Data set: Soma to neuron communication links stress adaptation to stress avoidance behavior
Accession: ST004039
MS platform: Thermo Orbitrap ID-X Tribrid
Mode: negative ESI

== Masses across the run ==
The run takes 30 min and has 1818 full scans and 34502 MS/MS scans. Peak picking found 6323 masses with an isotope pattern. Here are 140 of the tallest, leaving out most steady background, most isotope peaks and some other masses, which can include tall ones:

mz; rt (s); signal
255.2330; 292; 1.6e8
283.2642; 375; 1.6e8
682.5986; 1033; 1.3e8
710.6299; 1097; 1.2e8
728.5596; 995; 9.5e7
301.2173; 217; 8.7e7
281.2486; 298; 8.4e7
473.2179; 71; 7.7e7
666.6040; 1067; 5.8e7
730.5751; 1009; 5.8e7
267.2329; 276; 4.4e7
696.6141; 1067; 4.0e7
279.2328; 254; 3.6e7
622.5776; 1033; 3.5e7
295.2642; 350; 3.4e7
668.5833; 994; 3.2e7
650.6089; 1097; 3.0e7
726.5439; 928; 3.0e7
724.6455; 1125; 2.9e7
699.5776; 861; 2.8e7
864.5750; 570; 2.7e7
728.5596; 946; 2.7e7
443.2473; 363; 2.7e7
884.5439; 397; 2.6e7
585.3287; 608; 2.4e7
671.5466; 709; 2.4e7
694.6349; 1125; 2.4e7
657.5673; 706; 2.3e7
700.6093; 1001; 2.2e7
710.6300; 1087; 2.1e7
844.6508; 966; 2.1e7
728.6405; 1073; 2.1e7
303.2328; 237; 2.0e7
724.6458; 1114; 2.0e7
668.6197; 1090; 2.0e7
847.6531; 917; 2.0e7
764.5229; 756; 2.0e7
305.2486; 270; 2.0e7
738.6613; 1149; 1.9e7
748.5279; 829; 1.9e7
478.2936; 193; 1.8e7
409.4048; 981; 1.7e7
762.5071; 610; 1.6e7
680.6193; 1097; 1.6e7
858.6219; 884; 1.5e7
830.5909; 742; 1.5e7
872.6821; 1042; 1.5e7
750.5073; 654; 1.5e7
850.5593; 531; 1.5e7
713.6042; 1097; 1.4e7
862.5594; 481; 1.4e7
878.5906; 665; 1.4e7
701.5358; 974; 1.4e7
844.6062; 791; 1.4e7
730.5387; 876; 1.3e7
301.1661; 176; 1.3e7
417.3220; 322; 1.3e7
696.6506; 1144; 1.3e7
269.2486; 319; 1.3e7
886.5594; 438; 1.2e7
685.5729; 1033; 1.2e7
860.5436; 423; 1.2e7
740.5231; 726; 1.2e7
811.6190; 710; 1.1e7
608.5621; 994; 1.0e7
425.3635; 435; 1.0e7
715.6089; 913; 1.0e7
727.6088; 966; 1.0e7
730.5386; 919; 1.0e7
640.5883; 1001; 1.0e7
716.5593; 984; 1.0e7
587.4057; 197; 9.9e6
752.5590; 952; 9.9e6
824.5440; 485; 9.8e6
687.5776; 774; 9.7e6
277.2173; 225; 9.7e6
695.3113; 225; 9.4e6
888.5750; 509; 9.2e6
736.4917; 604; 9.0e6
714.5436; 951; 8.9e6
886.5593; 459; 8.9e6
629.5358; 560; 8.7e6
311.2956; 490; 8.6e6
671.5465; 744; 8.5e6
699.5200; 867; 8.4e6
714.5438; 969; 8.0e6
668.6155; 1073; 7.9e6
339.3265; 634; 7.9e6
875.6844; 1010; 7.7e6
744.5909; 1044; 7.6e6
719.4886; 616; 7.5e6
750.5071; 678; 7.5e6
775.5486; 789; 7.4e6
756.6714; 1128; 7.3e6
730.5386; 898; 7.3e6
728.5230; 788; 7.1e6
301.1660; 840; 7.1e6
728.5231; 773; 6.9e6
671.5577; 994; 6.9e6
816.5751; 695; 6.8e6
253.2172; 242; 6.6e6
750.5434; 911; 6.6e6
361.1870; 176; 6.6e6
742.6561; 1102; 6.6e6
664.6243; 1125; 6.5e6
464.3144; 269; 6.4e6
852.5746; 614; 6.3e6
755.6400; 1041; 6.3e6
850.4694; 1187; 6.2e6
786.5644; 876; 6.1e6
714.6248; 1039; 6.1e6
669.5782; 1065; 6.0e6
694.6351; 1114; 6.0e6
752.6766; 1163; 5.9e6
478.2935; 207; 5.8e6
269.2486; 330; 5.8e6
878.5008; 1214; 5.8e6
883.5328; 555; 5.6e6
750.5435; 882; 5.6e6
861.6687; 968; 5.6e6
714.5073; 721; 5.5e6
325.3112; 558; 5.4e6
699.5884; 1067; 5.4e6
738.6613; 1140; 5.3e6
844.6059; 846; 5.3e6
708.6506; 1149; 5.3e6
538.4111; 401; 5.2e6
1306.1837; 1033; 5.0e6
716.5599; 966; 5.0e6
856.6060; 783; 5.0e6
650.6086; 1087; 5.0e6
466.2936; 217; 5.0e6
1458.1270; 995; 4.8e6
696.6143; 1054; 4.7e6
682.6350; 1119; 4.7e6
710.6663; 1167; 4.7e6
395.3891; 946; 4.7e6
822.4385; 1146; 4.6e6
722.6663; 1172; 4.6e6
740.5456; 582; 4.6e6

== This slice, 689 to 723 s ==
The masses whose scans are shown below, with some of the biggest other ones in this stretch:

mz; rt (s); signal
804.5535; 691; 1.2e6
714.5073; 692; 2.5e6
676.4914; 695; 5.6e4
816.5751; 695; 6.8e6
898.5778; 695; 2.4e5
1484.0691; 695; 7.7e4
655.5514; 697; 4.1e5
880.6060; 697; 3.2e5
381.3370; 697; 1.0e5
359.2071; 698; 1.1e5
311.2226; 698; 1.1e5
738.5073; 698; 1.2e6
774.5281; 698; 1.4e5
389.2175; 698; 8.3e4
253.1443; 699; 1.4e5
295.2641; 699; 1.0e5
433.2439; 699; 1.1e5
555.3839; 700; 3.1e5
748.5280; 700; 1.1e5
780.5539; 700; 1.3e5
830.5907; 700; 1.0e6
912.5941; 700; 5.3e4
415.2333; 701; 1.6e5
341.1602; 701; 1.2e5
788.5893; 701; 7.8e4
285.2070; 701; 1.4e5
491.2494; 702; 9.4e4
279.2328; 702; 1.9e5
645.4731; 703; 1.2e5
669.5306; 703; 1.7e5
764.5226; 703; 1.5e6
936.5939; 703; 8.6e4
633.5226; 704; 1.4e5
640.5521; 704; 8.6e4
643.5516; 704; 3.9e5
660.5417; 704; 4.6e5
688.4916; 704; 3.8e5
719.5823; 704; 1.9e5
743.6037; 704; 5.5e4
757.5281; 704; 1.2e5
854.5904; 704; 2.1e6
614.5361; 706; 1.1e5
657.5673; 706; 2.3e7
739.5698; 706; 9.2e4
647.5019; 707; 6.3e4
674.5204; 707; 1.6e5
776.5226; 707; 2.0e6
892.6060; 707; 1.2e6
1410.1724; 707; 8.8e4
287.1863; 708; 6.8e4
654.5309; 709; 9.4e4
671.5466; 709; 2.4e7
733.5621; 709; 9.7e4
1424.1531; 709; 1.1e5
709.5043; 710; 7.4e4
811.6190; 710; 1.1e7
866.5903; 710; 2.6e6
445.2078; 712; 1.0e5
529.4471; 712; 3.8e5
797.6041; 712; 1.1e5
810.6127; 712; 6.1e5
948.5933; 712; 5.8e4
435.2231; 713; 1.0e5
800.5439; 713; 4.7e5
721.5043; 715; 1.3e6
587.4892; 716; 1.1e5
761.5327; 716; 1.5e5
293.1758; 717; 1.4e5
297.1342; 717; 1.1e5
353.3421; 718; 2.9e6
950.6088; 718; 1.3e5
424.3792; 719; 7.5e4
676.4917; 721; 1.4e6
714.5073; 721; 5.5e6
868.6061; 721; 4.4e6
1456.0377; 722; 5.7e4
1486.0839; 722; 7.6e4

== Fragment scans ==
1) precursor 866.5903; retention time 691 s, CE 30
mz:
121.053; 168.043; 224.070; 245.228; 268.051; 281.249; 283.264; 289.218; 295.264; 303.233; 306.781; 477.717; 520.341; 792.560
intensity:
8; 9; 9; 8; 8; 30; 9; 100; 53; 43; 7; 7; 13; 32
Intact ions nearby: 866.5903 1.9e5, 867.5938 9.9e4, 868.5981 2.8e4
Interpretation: Composition C48H85NO10P-; not identified further. Likely class: Glycerophospholipids.
Annotated peaks: 168.043: C4H11NO4P-; 224.070: C7H15NO5P-; 245.228: C18H29-; 281.249: C18H33O2-; 283.264: C18H35O2-; 289.218: C19H29O2-; 295.264: C19H35O2-; 303.233: C20H31O2-; 520.341: C26H51NO7P-

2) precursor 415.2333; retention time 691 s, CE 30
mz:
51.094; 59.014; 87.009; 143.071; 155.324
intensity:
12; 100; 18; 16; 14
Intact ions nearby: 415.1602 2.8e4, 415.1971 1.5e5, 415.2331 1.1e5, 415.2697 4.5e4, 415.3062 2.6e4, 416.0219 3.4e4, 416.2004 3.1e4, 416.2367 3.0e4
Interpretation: Composition C21H35O8-; not identified further. The spectrum may be mixed.
Annotated peaks: 59.014: C2H3O2-; 87.009: C3H3O3-; 143.071: C7H11O3-

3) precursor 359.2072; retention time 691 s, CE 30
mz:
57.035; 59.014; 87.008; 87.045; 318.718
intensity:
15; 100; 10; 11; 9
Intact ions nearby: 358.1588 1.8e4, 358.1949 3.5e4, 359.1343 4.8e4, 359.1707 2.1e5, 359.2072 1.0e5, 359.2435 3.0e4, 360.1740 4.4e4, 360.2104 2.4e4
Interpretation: Composition C18H31O7-; not identified further.
Annotated peaks: 57.035: C3H5O-; 59.014: C2H3O2-; 87.008: C3H3O3-; 87.045: C4H7O2-

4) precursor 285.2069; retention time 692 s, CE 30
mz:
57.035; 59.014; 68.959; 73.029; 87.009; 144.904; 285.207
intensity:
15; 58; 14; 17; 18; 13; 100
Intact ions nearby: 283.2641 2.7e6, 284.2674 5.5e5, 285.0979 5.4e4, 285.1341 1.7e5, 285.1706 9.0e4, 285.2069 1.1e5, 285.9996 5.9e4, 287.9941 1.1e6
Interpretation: Composition C16H29O4-; not identified further.
Annotated peaks: 57.035: C3H5O-; 59.014: C2H3O2-; 73.029: C3H5O2-; 87.009: C3H3O3- (C13H26O lost); 285.207: C16H29O4- (precursor)

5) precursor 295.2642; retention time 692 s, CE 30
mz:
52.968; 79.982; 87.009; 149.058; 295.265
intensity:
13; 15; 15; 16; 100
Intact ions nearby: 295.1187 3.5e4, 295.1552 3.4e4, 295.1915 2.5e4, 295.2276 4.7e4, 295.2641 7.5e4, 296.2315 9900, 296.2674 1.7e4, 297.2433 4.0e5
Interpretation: Ion formula probably C19H35O2-. This scan alone may not settle the call. The spectrum may be mixed.

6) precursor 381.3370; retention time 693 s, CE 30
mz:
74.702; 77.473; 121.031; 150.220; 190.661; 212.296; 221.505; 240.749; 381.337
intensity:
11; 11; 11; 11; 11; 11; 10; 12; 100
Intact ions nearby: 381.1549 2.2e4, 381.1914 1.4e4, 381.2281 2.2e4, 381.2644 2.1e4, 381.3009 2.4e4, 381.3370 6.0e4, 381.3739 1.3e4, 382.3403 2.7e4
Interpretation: Ion formula probably C24H45O3-. This scan alone may not settle the call. The spectrum may be mixed.

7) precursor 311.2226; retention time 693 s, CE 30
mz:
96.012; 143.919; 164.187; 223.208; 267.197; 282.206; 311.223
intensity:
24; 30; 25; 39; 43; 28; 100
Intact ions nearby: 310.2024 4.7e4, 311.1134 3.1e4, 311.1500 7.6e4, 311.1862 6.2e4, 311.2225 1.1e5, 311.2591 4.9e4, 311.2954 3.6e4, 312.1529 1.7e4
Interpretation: Ion formula probably C18H31O4-. The spectrum may be mixed.

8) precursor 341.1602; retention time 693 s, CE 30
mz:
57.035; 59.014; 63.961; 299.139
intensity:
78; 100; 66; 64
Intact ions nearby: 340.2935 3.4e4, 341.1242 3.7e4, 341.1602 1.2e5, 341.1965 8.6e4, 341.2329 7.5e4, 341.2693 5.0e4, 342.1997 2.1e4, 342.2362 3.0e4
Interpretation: Ion formula probably C17H25O7-. This scan alone may not settle the call. The spectrum may be mixed.
Annotated peaks: 57.035: C3H5O-; 59.014: C2H3O2-

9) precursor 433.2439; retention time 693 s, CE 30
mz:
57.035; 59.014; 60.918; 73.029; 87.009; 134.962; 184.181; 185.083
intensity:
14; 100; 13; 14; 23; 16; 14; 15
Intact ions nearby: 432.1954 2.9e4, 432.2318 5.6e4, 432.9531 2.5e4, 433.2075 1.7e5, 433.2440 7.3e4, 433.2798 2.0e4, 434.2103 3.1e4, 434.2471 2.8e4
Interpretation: Ion formula probably C21H37O9-. This scan alone may not settle the call. The spectrum may be mixed.
Annotated peaks: 57.035: C3H5O-; 59.014: C2H3O2-; 73.029: C3H5O2-; 87.009: C3H3O3-; 185.083: C9H13O4-

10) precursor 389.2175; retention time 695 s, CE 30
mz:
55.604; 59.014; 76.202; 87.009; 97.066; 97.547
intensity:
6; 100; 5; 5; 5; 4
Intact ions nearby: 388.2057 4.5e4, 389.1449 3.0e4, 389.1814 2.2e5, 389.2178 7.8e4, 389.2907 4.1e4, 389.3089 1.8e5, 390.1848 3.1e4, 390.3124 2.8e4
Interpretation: Composition C19H33O8-; not identified further. The spectrum may be mixed.
Annotated peaks: 59.014: C2H3O2-; 87.009: C3H3O3-; 97.066: C6H9O-

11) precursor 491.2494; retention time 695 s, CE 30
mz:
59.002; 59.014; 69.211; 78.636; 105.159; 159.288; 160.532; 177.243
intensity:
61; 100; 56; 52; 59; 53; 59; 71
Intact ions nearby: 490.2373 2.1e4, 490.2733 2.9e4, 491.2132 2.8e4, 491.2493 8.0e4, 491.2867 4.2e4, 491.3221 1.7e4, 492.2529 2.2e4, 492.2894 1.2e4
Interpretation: Ion formula probably C23H39O11-. This scan alone may not settle the call. Some main peaks are unassigned, so the spectrum may be mixed. The spectrum may be mixed.

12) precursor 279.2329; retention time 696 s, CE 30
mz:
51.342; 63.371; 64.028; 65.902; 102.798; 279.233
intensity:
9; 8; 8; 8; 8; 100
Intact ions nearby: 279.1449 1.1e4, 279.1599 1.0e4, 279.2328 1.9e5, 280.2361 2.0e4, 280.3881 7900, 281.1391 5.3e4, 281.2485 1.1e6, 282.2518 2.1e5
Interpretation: Ion formula probably C18H31O2-. This scan alone may not settle the call.

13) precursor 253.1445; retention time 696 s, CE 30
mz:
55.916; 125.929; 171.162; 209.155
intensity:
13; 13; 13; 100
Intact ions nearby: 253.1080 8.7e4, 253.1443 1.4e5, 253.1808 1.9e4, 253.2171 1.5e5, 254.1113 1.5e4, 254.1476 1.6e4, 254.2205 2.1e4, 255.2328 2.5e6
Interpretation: C14H21O4-; most likely C14H22O4 as [M-H]-. No structure assigned. The spectrum may be mixed.
Annotated peaks: 209.155: C13H21O2- (CO2 lost)
Possible structures for C14H22O4 [M-H]- (probability): C=C1C(=O)OC(CCCCCCCC)C1C(=O)O 26%; 4-methyl-2-octyl-5-oxo-2H-furan-3-carboxylic acid, CCCCCCCCC1OC(=O)C(C)=C1C(=O)O 3%; something else 71%

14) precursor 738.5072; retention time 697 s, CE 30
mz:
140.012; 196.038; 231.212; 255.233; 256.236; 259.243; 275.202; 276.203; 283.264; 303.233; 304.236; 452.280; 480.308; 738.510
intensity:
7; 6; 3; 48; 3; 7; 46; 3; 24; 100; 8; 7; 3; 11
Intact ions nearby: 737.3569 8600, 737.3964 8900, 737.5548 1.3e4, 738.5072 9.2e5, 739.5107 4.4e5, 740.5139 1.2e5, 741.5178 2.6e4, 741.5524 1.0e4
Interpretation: [M-H]- of PE 36:4, C41H74NO8P (rule-based lipid annotation). Only the total of carbons and double bonds is known.
Annotated peaks: 140.012: C2H7NO4P-; 196.038: C5H11NO5P-; 255.233: C16H31O2-; 259.243: C19H31-; 275.202: C18H27O2-; 283.264: C18H35O2-; 303.233: C20H31O2-; 738.510: C41H73NO8P- (precursor)

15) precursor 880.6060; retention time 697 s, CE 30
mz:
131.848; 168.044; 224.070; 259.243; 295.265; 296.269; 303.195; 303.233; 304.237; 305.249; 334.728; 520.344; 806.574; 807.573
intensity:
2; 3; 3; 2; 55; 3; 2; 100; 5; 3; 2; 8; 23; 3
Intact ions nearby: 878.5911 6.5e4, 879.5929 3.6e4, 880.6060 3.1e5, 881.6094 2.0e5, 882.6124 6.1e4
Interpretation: The fragments point to phosphatidylcholine: PC 19:1_20:4, C47H84NO8P, [M+CH3COO]-.
Annotated peaks: 295.265: C19H35O2-; 303.233: C20H31O2-

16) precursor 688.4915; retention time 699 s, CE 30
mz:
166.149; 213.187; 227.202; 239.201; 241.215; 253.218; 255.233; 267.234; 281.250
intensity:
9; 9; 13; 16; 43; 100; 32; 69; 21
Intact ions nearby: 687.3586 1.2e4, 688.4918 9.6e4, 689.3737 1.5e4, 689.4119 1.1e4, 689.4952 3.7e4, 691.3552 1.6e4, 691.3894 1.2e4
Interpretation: C37H71NO8P-; most likely C37H72NO8P as [M-H]-. No structure assigned. Likely class: Glycerophospholipids.
Annotated peaks: 213.187: C13H25O2-; 227.202: C14H27O2-; 239.201: C15H27O2-; 253.218: C16H29O2-; 255.233: C16H31O2-; 267.234: C17H31O2-

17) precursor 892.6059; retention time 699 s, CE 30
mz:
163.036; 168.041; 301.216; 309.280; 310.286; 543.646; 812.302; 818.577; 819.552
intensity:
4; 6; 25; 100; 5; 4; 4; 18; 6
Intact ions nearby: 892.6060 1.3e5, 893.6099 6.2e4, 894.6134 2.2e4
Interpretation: C50H87NO10P-; most likely C48H84NO8P as [M+CH3COO]-. No structure assigned. Likely class: Glycerophospholipids.
Annotated peaks: 309.280: C20H37O2-

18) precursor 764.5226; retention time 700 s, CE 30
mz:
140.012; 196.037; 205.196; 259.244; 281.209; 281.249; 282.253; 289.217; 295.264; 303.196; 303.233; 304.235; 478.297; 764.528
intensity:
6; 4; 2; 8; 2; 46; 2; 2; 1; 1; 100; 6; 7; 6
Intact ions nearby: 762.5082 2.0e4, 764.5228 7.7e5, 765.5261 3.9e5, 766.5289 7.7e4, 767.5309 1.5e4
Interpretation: The fragments point to phosphatidylethanolamine: PE 18:1_20:4, C43H76NO8P, [M-H]-.
Annotated peaks: 140.012: C2H7NO4P-; 259.244: C19H31-; 281.249: C18H33O2-; 303.233: C20H31O2-; 764.528: C43H75NO8P- (precursor)

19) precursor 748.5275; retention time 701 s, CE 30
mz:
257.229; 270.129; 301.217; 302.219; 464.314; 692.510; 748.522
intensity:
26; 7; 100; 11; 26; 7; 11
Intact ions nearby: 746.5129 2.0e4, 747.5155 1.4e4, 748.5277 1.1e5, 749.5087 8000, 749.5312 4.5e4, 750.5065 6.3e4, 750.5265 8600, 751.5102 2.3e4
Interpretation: C43H75NO7P-; most likely C43H76NO7P as [M-H]-. No structure assigned. Likely class: Glycerophospholipids.
Annotated peaks: 270.129: C20H16N-; 301.217: C20H29O2-; 464.314: C23H47NO6P-; 748.522: C43H75NO7P- (precursor)

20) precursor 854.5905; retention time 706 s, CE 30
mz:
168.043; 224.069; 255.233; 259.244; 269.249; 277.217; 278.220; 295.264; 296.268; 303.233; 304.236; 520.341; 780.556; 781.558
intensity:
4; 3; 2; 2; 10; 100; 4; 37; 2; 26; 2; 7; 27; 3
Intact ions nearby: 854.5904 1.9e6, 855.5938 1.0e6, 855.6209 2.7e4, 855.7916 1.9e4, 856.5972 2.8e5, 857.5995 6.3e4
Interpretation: PC 18:3_19:1, C45H82NO8P, [M+CH3COO]-; phosphatidylcholine by its class-specific fragments. Chain lengths come from the fragments; sn-positions and double-bond positions are open.
Annotated peaks: 168.043: C4H11NO4P-; 269.249: C17H33O2-; 277.217: C18H29O2-; 295.264: C19H35O2-; 303.233: C20H31O2-; 520.341: C26H51NO7P-; 780.556: C44H79NO8P- (C3H6O2 lost)

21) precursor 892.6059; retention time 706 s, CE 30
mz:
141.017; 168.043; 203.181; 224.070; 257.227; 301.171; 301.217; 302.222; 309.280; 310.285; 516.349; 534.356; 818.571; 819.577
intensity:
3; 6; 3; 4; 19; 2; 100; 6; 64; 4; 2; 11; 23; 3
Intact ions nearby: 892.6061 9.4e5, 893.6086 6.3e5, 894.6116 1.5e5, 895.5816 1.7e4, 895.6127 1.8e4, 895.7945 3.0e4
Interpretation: [M+CH3COO]- of PC 20:1_20:5, C48H84NO8P (rule-based lipid annotation).
Annotated peaks: 168.043: C4H11NO4P-; 224.070: C7H15NO5P-; 257.227: C19H29-; 301.217: C20H29O2-; 309.280: C20H37O2-; 534.356: C27H53NO7P-; 818.571: C47H81NO8P- (C3H6O2 lost)

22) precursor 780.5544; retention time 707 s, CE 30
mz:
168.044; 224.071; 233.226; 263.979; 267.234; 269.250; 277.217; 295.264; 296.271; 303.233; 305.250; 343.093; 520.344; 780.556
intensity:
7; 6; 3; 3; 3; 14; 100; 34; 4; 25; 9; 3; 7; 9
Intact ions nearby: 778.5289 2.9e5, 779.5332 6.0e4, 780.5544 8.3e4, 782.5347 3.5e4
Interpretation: C44H79NO8P-; most likely C44H80NO8P as [M-H]-. No structure assigned. Likely class: Glycerophospholipids.
Annotated peaks: 224.071: C14H10NO2-; 277.217: C18H29O2-; 295.264: C19H35O2-; 303.233: C20H31O2-; 780.556: C44H79NO8P- (precursor)

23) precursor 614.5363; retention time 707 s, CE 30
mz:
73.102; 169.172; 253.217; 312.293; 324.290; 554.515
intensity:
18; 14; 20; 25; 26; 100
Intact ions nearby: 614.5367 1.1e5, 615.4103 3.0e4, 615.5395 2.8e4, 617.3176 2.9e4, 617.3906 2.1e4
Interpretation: Lipid Cer 34:0;O3 (C34H69NO4, [M+CH3COO]-); chains and positions are not fixed.
Annotated peaks: 73.102: C5H13-; 253.217: C16H29O2-; 554.515: C34H68NO4- (C2H4O2 lost)

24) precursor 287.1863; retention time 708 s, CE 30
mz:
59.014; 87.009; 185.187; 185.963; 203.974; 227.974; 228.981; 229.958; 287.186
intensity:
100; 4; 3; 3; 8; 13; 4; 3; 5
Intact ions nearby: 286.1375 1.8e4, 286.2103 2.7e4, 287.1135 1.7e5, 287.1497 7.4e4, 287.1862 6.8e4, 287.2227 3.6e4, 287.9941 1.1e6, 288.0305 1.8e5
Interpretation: Composition C15H27O5-; not identified further. This ion alone may not settle the call.
Annotated peaks: 59.014: C2H3O2-; 287.186: C15H27O5- (precursor)

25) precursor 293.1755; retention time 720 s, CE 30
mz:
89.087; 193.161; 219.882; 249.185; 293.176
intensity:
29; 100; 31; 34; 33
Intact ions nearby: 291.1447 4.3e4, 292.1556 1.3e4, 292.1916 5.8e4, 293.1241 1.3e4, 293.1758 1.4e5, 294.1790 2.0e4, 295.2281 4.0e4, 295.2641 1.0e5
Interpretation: C17H25O4-; most likely C17H26O4 as [M-H]-. No structure assigned.
Annotated peaks: 193.161: C13H21O- (C4H4O3 lost); 293.176: C17H25O4- (precursor)

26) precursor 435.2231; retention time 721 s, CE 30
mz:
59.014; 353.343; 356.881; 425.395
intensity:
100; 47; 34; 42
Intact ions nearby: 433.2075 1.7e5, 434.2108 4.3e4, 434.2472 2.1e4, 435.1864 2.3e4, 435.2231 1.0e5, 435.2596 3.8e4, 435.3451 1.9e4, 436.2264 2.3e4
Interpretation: Composition C20H35O10-; not identified further. This scan alone may not settle the call. Some main peaks are unassigned, so the spectrum may be mixed.

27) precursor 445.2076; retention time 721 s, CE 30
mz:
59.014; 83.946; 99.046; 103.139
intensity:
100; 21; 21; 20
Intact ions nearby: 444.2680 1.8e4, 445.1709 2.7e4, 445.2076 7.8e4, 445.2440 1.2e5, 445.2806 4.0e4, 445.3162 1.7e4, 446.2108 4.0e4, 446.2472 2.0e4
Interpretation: Ion formula probably C21H33O10-. This scan alone may not settle the call. The spectrum may be mixed.
Annotated peaks: 59.014: C2H3O2-; 99.046: C5H7O2-

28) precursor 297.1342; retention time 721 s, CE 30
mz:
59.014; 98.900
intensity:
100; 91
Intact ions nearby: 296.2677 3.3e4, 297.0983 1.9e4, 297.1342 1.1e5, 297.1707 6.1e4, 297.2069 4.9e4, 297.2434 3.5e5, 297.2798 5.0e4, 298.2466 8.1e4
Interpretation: Ion formula probably C15H21O6-. This scan alone may not settle the call. The spectrum may be mixed.
Annotated peaks: 59.014: C2H3O2-

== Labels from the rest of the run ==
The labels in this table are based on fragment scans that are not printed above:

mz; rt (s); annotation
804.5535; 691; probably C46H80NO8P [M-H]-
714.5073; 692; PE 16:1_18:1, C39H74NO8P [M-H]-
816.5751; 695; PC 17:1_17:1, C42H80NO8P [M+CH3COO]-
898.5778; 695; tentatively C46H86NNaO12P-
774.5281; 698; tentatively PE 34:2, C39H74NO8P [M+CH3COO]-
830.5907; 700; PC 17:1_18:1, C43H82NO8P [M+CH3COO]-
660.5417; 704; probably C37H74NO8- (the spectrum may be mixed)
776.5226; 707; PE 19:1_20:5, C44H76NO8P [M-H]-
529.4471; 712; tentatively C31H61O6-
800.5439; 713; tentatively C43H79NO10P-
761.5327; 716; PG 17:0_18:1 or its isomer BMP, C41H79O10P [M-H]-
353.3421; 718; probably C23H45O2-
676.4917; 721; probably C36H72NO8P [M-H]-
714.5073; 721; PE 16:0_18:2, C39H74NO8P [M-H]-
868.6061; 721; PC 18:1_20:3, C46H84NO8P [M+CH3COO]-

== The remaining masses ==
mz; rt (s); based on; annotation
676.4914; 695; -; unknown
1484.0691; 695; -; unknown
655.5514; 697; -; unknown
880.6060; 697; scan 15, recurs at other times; PC 19:1_20:4, C47H84NO8P [M+CH3COO]- (perhaps background, or a peak's tail)
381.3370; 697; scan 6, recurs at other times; tentatively C24H45O3- (the spectrum may be mixed) (perhaps background, or a peak's tail)
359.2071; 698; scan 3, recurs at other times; C18H31O7- (perhaps background, or a peak's tail)
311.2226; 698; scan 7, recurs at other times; tentatively C18H31O4- (the spectrum may be mixed) (perhaps background, or a peak's tail)
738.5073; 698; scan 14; PE 36:4, C41H74NO8P [M-H]-
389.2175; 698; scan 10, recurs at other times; C19H33O8- (the spectrum may be mixed) (perhaps background, or a peak's tail)
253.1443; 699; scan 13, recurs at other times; probably C14H22O4 [M-H]- (the spectrum may be mixed) (perhaps background, or a peak's tail)
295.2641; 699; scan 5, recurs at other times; tentatively C19H35O2- (the spectrum may be mixed) (perhaps background, or a peak's tail)
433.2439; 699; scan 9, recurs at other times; tentatively C21H37O9- (the spectrum may be mixed) (perhaps background, or a peak's tail)
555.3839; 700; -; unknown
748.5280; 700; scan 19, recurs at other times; probably C43H76NO7P [M-H]- (perhaps background, or a peak's tail)
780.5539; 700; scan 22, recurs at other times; probably C44H80NO8P [M-H]- (perhaps background, or a peak's tail)
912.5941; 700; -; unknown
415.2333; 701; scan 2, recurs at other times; C21H35O8- (the spectrum may be mixed) (perhaps background, or a peak's tail)
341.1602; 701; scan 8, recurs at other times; tentatively C17H25O7- (the spectrum may be mixed) (perhaps background, or a peak's tail)
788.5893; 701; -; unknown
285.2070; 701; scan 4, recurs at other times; C16H29O4- (perhaps background, or a peak's tail)
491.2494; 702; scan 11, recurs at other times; tentatively C23H39O11- (the spectrum may be mixed) (perhaps background, or a peak's tail)
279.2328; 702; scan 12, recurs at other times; tentatively C18H31O2- (perhaps background, or a peak's tail)
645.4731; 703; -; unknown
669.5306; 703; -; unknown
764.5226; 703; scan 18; PE 18:1_20:4, C43H76NO8P [M-H]-
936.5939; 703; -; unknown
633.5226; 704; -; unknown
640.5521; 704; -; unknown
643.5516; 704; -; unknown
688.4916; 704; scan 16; probably C37H72NO8P [M-H]-
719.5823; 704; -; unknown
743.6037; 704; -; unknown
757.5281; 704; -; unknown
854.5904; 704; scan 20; PC 18:3_19:1, C45H82NO8P [M+CH3COO]-
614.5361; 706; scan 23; Cer 34:0;O3, C34H69NO4 [M+CH3COO]-
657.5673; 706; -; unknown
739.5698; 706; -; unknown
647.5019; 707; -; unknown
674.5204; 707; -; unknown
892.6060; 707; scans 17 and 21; PC 20:1_20:5, C48H84NO8P [M+CH3COO]-
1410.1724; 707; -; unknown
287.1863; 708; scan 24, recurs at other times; probably C15H27O5- (perhaps background, or a peak's tail)
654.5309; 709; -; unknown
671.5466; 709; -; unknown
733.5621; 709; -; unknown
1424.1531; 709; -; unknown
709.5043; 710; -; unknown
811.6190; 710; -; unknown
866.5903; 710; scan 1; C48H85NO10P-
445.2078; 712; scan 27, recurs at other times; tentatively C21H33O10- (the spectrum may be mixed) (perhaps background, or a peak's tail)
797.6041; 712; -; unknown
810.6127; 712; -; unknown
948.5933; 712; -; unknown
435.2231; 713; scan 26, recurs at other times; probably C20H35O10- (the spectrum may be mixed) (perhaps background, or a peak's tail)
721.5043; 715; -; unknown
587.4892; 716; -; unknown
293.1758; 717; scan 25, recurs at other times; probably C17H26O4 [M-H]- (perhaps background, or a peak's tail)
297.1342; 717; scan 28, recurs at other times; tentatively C15H21O6- (the spectrum may be mixed) (perhaps background, or a peak's tail)
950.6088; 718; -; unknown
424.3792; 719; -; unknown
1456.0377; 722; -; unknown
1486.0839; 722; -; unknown